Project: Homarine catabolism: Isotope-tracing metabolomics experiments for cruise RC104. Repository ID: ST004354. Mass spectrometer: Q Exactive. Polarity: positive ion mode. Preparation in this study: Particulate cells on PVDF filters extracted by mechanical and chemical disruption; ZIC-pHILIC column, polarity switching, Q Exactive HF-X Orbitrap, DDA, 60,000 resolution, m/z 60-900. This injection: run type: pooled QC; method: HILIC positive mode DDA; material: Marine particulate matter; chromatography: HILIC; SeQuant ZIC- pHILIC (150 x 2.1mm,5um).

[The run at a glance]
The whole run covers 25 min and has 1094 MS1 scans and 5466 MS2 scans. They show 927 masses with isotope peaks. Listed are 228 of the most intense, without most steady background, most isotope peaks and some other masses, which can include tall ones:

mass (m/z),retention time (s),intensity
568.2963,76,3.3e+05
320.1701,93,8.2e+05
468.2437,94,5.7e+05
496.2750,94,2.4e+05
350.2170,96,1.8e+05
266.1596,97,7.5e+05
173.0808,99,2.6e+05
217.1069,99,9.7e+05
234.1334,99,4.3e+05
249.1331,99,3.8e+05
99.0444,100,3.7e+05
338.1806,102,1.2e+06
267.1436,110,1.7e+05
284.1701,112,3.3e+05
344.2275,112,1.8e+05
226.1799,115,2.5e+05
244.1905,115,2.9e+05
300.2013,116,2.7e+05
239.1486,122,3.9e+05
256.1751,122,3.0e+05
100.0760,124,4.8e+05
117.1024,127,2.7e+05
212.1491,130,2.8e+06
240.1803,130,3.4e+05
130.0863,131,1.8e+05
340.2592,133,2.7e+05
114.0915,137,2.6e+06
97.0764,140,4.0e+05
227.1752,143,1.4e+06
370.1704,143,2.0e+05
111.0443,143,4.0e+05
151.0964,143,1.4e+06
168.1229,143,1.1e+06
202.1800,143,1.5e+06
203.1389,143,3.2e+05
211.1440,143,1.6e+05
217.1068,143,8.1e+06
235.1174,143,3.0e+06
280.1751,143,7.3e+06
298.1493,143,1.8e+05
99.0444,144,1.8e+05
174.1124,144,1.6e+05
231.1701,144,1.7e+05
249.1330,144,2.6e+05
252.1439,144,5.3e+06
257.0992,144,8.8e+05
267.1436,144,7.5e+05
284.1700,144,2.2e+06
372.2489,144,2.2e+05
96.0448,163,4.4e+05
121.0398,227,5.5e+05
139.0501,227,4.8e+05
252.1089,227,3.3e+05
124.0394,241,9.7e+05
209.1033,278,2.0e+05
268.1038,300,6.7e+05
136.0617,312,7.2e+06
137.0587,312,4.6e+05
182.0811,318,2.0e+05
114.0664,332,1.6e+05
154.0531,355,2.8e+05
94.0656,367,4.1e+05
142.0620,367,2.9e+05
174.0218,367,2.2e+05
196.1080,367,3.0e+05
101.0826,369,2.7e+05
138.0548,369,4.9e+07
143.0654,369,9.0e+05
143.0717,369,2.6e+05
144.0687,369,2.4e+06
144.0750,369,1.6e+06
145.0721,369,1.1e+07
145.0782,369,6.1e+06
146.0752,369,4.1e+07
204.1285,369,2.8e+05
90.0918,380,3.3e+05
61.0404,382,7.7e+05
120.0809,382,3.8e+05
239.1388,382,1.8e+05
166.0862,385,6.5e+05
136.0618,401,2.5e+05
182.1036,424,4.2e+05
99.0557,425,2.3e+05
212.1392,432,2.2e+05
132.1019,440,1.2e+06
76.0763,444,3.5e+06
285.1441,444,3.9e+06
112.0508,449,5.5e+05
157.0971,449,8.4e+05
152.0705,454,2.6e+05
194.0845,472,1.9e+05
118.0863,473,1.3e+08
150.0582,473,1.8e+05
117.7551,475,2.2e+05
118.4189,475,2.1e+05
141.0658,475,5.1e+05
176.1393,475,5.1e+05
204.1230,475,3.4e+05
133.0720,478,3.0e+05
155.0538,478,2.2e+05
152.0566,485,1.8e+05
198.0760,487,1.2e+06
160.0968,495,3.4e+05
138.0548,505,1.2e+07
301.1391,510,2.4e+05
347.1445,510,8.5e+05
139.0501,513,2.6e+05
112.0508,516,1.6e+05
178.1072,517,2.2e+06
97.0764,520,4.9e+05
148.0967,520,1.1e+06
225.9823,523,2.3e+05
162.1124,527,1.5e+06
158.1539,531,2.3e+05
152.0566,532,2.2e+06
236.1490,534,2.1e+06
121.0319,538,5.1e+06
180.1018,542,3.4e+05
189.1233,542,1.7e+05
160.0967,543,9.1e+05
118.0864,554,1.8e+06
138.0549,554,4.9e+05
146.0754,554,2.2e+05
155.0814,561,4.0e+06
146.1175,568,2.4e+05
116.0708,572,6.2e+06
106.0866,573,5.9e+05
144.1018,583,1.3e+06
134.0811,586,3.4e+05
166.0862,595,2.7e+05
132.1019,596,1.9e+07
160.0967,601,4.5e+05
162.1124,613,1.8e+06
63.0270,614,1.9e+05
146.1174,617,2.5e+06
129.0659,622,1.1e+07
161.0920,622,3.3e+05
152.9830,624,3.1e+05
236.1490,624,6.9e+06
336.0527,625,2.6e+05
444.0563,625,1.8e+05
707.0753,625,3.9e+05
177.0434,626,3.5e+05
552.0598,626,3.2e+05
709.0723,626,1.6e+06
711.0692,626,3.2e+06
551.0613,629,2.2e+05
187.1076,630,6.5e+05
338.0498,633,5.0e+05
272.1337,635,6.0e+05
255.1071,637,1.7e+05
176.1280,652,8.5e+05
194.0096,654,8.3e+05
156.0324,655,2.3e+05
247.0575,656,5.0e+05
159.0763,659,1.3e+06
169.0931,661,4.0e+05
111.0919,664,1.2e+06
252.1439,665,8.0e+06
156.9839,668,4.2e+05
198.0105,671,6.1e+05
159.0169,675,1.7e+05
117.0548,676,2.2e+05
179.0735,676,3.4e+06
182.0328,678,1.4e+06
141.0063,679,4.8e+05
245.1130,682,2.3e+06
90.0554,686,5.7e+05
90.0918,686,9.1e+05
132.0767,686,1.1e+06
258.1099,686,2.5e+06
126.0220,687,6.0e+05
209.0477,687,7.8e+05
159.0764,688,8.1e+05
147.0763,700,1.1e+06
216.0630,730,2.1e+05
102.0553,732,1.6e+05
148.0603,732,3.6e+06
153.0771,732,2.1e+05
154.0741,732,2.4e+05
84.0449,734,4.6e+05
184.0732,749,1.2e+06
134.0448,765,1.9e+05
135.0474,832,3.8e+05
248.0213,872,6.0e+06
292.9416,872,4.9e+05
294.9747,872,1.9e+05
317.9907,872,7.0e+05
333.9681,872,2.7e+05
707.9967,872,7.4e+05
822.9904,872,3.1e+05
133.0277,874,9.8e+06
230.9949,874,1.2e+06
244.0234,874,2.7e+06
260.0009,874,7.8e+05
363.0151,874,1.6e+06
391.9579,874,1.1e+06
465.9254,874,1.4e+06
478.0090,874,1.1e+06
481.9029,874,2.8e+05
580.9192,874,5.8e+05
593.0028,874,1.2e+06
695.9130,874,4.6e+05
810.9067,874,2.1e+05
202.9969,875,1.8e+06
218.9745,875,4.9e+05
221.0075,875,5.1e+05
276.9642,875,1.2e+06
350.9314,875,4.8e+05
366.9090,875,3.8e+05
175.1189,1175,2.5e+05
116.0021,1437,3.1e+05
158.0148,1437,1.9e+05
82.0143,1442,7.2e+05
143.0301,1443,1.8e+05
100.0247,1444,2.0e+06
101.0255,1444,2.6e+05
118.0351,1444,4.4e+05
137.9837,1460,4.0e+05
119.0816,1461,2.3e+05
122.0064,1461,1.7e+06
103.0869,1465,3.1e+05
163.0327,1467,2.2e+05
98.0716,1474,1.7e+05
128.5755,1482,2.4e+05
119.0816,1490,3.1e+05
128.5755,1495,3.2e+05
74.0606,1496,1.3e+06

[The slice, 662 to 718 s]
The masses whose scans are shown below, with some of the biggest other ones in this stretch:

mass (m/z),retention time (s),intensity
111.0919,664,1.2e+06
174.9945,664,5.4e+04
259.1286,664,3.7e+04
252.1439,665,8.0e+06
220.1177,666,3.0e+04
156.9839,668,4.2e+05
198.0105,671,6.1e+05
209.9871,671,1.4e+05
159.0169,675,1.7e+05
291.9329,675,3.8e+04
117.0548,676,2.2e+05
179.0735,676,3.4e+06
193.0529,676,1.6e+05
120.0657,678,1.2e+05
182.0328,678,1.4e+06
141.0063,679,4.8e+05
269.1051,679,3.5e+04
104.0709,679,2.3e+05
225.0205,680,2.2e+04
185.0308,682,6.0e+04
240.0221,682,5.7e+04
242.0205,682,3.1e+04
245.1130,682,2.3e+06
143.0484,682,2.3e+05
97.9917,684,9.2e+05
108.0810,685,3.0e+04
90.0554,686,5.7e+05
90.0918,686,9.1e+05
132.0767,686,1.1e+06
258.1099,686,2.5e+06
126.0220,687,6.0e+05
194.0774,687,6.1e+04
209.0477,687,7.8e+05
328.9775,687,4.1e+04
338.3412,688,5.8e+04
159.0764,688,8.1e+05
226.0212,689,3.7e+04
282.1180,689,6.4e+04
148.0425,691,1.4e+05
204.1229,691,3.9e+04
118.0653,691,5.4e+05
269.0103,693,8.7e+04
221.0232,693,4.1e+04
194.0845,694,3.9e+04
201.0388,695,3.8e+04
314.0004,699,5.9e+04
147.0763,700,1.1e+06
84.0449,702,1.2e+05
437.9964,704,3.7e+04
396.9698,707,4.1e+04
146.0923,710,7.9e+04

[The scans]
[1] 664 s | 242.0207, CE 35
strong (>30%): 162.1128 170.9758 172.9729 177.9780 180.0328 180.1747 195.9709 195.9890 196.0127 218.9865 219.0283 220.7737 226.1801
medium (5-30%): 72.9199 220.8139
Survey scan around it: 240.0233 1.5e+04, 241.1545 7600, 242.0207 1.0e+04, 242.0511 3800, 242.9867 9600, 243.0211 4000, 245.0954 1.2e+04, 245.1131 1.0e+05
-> Likely inorganic or metal-containing ion. A better scan would help confirm this. Estimated probability 0.78.

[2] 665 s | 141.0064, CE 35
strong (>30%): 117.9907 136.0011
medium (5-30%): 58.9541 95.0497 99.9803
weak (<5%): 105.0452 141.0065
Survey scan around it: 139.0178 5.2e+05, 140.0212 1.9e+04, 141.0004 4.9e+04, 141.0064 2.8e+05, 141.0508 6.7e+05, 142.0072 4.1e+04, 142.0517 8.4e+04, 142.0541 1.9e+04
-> Reads as magnesium adduct ion (MgC4H6N2Cl+). Estimated probability 0.69. The spectrum may be mixed.

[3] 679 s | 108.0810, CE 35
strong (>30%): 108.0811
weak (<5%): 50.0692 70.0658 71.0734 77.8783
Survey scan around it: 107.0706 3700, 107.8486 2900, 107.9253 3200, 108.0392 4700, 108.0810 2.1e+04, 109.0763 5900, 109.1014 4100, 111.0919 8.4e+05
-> Best ion formula, uncertain: C7H10N+. A better scan would help confirm this.

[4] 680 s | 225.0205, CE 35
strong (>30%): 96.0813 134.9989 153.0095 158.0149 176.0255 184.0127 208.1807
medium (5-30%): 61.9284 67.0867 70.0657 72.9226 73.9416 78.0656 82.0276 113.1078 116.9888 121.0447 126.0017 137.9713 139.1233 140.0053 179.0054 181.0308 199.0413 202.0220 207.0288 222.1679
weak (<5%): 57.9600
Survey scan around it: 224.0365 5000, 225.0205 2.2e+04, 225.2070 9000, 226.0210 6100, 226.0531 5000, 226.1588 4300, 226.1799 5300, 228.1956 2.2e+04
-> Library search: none. No formula scored well. Losses from the precursor: CO2 to 181.0308.

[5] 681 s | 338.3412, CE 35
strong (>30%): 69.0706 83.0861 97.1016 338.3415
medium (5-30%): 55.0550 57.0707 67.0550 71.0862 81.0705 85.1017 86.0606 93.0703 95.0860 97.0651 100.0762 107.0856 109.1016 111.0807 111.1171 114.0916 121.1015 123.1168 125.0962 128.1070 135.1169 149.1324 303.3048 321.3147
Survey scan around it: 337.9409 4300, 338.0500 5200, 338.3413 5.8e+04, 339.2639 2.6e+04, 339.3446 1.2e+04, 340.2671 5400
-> Ion C22H44NO+, likely [M+H]+ of C22H43NO; structure open. Estimated probability 0.94. Likely class: Fatty Acyls.
Peak formulas, by exact mass: 338.3415: C22H44NO+ precursor; 303.3048: C22H39+ loss of H2O + NH3; 149.1324: C11H17+; 135.1169: C10H15+; 128.1070: C7H14NO+; 125.0962: C8H13O+; 123.1168: C9H15+; 121.1015: C9H13+; 114.0916: C6H12NO+; 111.1171: C8H15+; 111.0807: C7H11O+; 109.1016: C8H13+; 107.0856: C8H11+; 100.0762: C5H10NO+; 97.1016: C7H13+; 97.0651: C6H9O+; 95.0860: C7H11+; 93.0703: C7H9+; 86.0606: C4H8NO+; 85.1017: C6H13+; 83.0861: C6H11+; 81.0705: C6H9+; 71.0862: C5H11+; 69.0706: C5H9+; 67.0550: C5H7+; 57.0707: C4H9+; 55.0550: C4H7+

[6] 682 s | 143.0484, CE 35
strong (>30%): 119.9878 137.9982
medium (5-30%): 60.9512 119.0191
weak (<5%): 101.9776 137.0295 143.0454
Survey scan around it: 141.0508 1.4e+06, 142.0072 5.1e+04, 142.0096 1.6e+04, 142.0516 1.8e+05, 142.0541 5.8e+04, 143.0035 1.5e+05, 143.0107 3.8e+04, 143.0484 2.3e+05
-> The ion is C2H11N2O3S+. This ion alone may not settle the call. Much of the strong signal is not assigned to this ion. The spectrum may be mixed.

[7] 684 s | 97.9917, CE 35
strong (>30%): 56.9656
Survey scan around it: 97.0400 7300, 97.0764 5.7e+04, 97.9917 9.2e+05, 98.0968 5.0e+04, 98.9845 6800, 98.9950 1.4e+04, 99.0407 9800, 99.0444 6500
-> Likely inorganic or metal-containing ion. A better scan would help confirm this. Estimated probability 0.78.

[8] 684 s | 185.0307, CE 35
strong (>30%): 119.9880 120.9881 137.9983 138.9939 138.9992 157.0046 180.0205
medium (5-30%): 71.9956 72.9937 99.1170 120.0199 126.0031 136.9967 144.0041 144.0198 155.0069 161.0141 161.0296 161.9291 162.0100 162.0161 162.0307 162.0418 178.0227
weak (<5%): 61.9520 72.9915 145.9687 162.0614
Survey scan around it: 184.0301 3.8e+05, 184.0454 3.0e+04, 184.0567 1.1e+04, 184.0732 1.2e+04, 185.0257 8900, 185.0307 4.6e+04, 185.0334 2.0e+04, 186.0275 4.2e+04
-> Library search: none. No formula scored well. Small ions: 162.0418 C6H4N5O+.

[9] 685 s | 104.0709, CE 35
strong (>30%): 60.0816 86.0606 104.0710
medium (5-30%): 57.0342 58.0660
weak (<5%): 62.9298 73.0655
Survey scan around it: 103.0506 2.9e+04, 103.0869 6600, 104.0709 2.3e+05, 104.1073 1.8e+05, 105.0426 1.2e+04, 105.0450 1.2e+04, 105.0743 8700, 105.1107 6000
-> [M+H]+ of C4H9NO2, probably 3-aminoisobutanoic acid, CC(CN)C(=O)O. Estimated probability 0.72. Likely class: Carboxylic acids and derivatives.
Structure candidates for C4H9NO2 [M+H]+, most likely first: 3-aminoisobutanoic acid, CC(CN)C(=O)O 0.72; other 0.28
Peak formulas, by exact mass: 104.0710: C4H10NO2+ precursor; 86.0606: C4H8NO+ loss of H2O; 60.0816: C3H10N+ loss of CO2; 58.0660: C3H8N+ loss of CH2O2; 57.0342: C3H5O+ loss of CH5NO

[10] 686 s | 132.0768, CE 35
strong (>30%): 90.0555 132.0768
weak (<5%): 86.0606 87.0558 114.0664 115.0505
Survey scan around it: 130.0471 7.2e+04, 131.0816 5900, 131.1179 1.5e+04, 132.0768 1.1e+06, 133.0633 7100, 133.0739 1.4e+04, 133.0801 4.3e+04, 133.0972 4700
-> [M+H]+ of C4H9N3O2, probably Creatine, CN(CC(=O)O)C(=N)N. Estimated probability 0.85. Likely class: Carboxylic acids and derivatives.
Structure candidates for C4H9N3O2 [M+H]+, most likely first: Creatine, CN(CC(=O)O)C(=N)N 0.85; other 0.15
Peak formulas, by exact mass: 132.0768: C4H10N3O2+ precursor; 90.0555: C3H8NO2+ loss of CH2N2

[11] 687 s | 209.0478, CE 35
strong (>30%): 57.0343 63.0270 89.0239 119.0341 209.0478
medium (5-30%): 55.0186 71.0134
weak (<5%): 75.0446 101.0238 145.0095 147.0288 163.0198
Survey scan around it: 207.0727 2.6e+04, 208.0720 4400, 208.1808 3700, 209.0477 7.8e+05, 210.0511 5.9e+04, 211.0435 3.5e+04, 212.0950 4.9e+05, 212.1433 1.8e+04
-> Best ion formula, uncertain: C7H13O5S+. Estimated probability 0.85.
Structure candidates for C7H13O5S [M]+, most likely first: C[S+](C)CC(C(=O)O)C(O)C(=O)O (in silico) 0.09; C[S+](C)CC(O)C(O)C(=O)C(=O)O (in silico) 0.07; other 0.84
Peak formulas, by exact mass: 209.0478: C7H13O5S+ precursor; 147.0288: C5H7O5+ loss of C2H6S; 119.0341: C4H7O4+ loss of C3H6OS; 89.0239: C3H5O3+; 71.0134: C3H3O2+; 63.0270: C2H7S+; 57.0343: C3H5O+; 55.0186: C3H3O+

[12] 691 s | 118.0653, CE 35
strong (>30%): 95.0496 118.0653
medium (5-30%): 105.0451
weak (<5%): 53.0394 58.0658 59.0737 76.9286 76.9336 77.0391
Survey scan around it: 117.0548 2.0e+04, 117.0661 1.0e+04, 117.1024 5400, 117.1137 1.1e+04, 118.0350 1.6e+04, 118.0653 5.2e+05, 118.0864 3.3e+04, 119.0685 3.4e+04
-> Best ion formula, uncertain: C8H8N+.

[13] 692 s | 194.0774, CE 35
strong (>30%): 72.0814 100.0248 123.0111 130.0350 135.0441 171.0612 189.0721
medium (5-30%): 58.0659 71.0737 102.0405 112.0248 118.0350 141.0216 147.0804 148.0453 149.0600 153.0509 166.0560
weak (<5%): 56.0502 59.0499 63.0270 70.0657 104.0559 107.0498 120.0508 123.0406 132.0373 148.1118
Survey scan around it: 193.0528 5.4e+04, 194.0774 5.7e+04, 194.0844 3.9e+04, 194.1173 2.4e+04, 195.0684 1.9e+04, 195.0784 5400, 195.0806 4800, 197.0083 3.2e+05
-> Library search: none. No formula scored well. Small ions: 147.0804 C10H11O+. The spectrum may be mixed.

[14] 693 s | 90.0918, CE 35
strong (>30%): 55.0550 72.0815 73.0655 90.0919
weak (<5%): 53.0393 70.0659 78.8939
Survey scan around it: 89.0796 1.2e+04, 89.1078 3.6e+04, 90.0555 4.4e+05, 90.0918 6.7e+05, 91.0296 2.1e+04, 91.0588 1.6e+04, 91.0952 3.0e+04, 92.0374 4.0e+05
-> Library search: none. No formula scored well. Losses from the precursor: NH3 to 73.0655, H2O to 72.0815, H2O + NH3 to 55.0550. Small ions: 73.0655 C4H9O+, 72.0815 C4H10N+.

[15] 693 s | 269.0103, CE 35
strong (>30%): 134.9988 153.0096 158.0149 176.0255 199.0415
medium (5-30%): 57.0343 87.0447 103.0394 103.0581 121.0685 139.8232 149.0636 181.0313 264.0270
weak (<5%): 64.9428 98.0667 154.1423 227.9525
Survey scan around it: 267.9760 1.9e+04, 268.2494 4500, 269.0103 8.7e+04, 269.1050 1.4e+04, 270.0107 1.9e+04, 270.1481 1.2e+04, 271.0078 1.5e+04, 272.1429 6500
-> Likely metal adduct ion. Estimated probability 0.51.

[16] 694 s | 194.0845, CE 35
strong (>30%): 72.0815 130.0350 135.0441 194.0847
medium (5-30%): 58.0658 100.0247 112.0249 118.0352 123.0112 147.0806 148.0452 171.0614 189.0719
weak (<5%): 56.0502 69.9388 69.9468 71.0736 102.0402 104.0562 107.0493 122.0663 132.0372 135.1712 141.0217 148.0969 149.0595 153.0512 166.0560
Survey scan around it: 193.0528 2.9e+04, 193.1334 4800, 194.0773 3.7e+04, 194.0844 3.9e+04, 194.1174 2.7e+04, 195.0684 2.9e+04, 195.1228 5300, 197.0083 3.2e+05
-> Best ion formula, uncertain: C7H16NO3S+. A better scan would help confirm this. The spectrum may be mixed.

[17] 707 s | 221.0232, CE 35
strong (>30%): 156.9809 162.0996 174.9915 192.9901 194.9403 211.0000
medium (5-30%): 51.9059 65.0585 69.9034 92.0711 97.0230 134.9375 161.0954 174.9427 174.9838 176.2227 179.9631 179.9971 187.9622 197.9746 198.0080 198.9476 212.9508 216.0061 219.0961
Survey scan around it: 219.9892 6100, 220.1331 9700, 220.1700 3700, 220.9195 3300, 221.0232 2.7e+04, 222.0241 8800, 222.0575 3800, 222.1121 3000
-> Likely inorganic or metal-containing ion. Estimated probability 0.80.

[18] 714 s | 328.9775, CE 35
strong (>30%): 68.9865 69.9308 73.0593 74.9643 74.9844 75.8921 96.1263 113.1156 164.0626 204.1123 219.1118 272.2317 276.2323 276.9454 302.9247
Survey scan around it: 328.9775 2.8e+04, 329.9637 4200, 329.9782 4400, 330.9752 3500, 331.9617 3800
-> Likely inorganic or metal-containing ion. A better scan would help confirm this. Estimated probability 0.78.

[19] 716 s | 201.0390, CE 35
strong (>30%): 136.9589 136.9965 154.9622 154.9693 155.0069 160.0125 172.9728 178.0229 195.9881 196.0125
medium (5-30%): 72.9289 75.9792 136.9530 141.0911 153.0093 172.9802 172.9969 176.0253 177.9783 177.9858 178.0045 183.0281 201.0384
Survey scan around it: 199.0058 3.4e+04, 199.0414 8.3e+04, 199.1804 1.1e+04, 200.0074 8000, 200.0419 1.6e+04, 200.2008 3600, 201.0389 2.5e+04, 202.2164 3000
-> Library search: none. No formula scored well. Losses from the precursor: H2O to 183.0281.

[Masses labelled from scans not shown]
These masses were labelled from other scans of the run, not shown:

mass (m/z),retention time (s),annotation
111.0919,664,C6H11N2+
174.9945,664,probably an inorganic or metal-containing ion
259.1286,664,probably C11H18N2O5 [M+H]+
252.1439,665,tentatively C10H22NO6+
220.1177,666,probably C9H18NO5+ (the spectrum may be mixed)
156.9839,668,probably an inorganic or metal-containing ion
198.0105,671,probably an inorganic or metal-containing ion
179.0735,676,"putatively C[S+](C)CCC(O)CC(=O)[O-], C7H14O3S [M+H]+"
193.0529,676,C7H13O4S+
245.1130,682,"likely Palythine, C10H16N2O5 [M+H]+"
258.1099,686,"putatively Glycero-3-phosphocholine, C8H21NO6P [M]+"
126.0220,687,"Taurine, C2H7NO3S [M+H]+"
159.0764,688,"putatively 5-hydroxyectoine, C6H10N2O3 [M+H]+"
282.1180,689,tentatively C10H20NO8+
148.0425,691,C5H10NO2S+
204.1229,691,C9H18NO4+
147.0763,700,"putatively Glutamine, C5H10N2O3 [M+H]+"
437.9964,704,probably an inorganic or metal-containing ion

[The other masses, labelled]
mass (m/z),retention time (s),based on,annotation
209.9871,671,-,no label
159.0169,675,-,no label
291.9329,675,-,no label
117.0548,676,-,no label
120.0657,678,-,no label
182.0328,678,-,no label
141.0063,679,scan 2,probably a magnesium adduct ion
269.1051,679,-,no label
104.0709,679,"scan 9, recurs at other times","likely 3-aminoisobutanoic acid, C4H9NO2 [M+H]+ (perhaps background, or a peak's tail)"
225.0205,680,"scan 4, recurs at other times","no label (perhaps background, or a peak's tail)"
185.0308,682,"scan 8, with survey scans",probably an isotope peak of 182.0328
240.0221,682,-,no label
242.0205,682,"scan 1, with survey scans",probably an isotope peak of 240.0221
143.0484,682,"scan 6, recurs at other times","probably C2H11N2O3S+ (the spectrum may be mixed) (perhaps background, or a peak's tail)"
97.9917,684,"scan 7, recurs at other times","probably an inorganic or metal-containing ion (perhaps background, or a peak's tail)"
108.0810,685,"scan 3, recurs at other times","tentatively C7H10N+ (perhaps background, or a peak's tail)"
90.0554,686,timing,probably an in-source fragment of the molecule that gives 132.0767 (likely Creatine)
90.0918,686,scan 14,no label
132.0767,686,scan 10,"likely Creatine, C4H9N3O2 [M+H]+"
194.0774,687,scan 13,no label
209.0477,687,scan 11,tentatively C7H13O5S+
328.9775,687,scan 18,probably an inorganic or metal-containing ion
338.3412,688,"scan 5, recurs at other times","probably C22H43NO [M+H]+ (perhaps background, or a peak's tail)"
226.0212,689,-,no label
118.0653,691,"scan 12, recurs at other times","tentatively C8H8N+ (perhaps background, or a peak's tail)"
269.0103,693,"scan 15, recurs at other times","probably a metal adduct ion (perhaps background, or a peak's tail)"
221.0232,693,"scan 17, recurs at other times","probably an inorganic or metal-containing ion (perhaps background, or a peak's tail)"
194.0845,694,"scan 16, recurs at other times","tentatively C7H16NO3S+ (the spectrum may be mixed) (perhaps background, or a peak's tail)"
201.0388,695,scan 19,no label
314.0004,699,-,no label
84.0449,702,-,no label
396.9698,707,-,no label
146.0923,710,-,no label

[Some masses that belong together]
- At 686 s, 2 masses probably come from one molecule, likely Creatine (C4H9N3O2): 132.0767 [M+H]+ and 90.0554 fragment.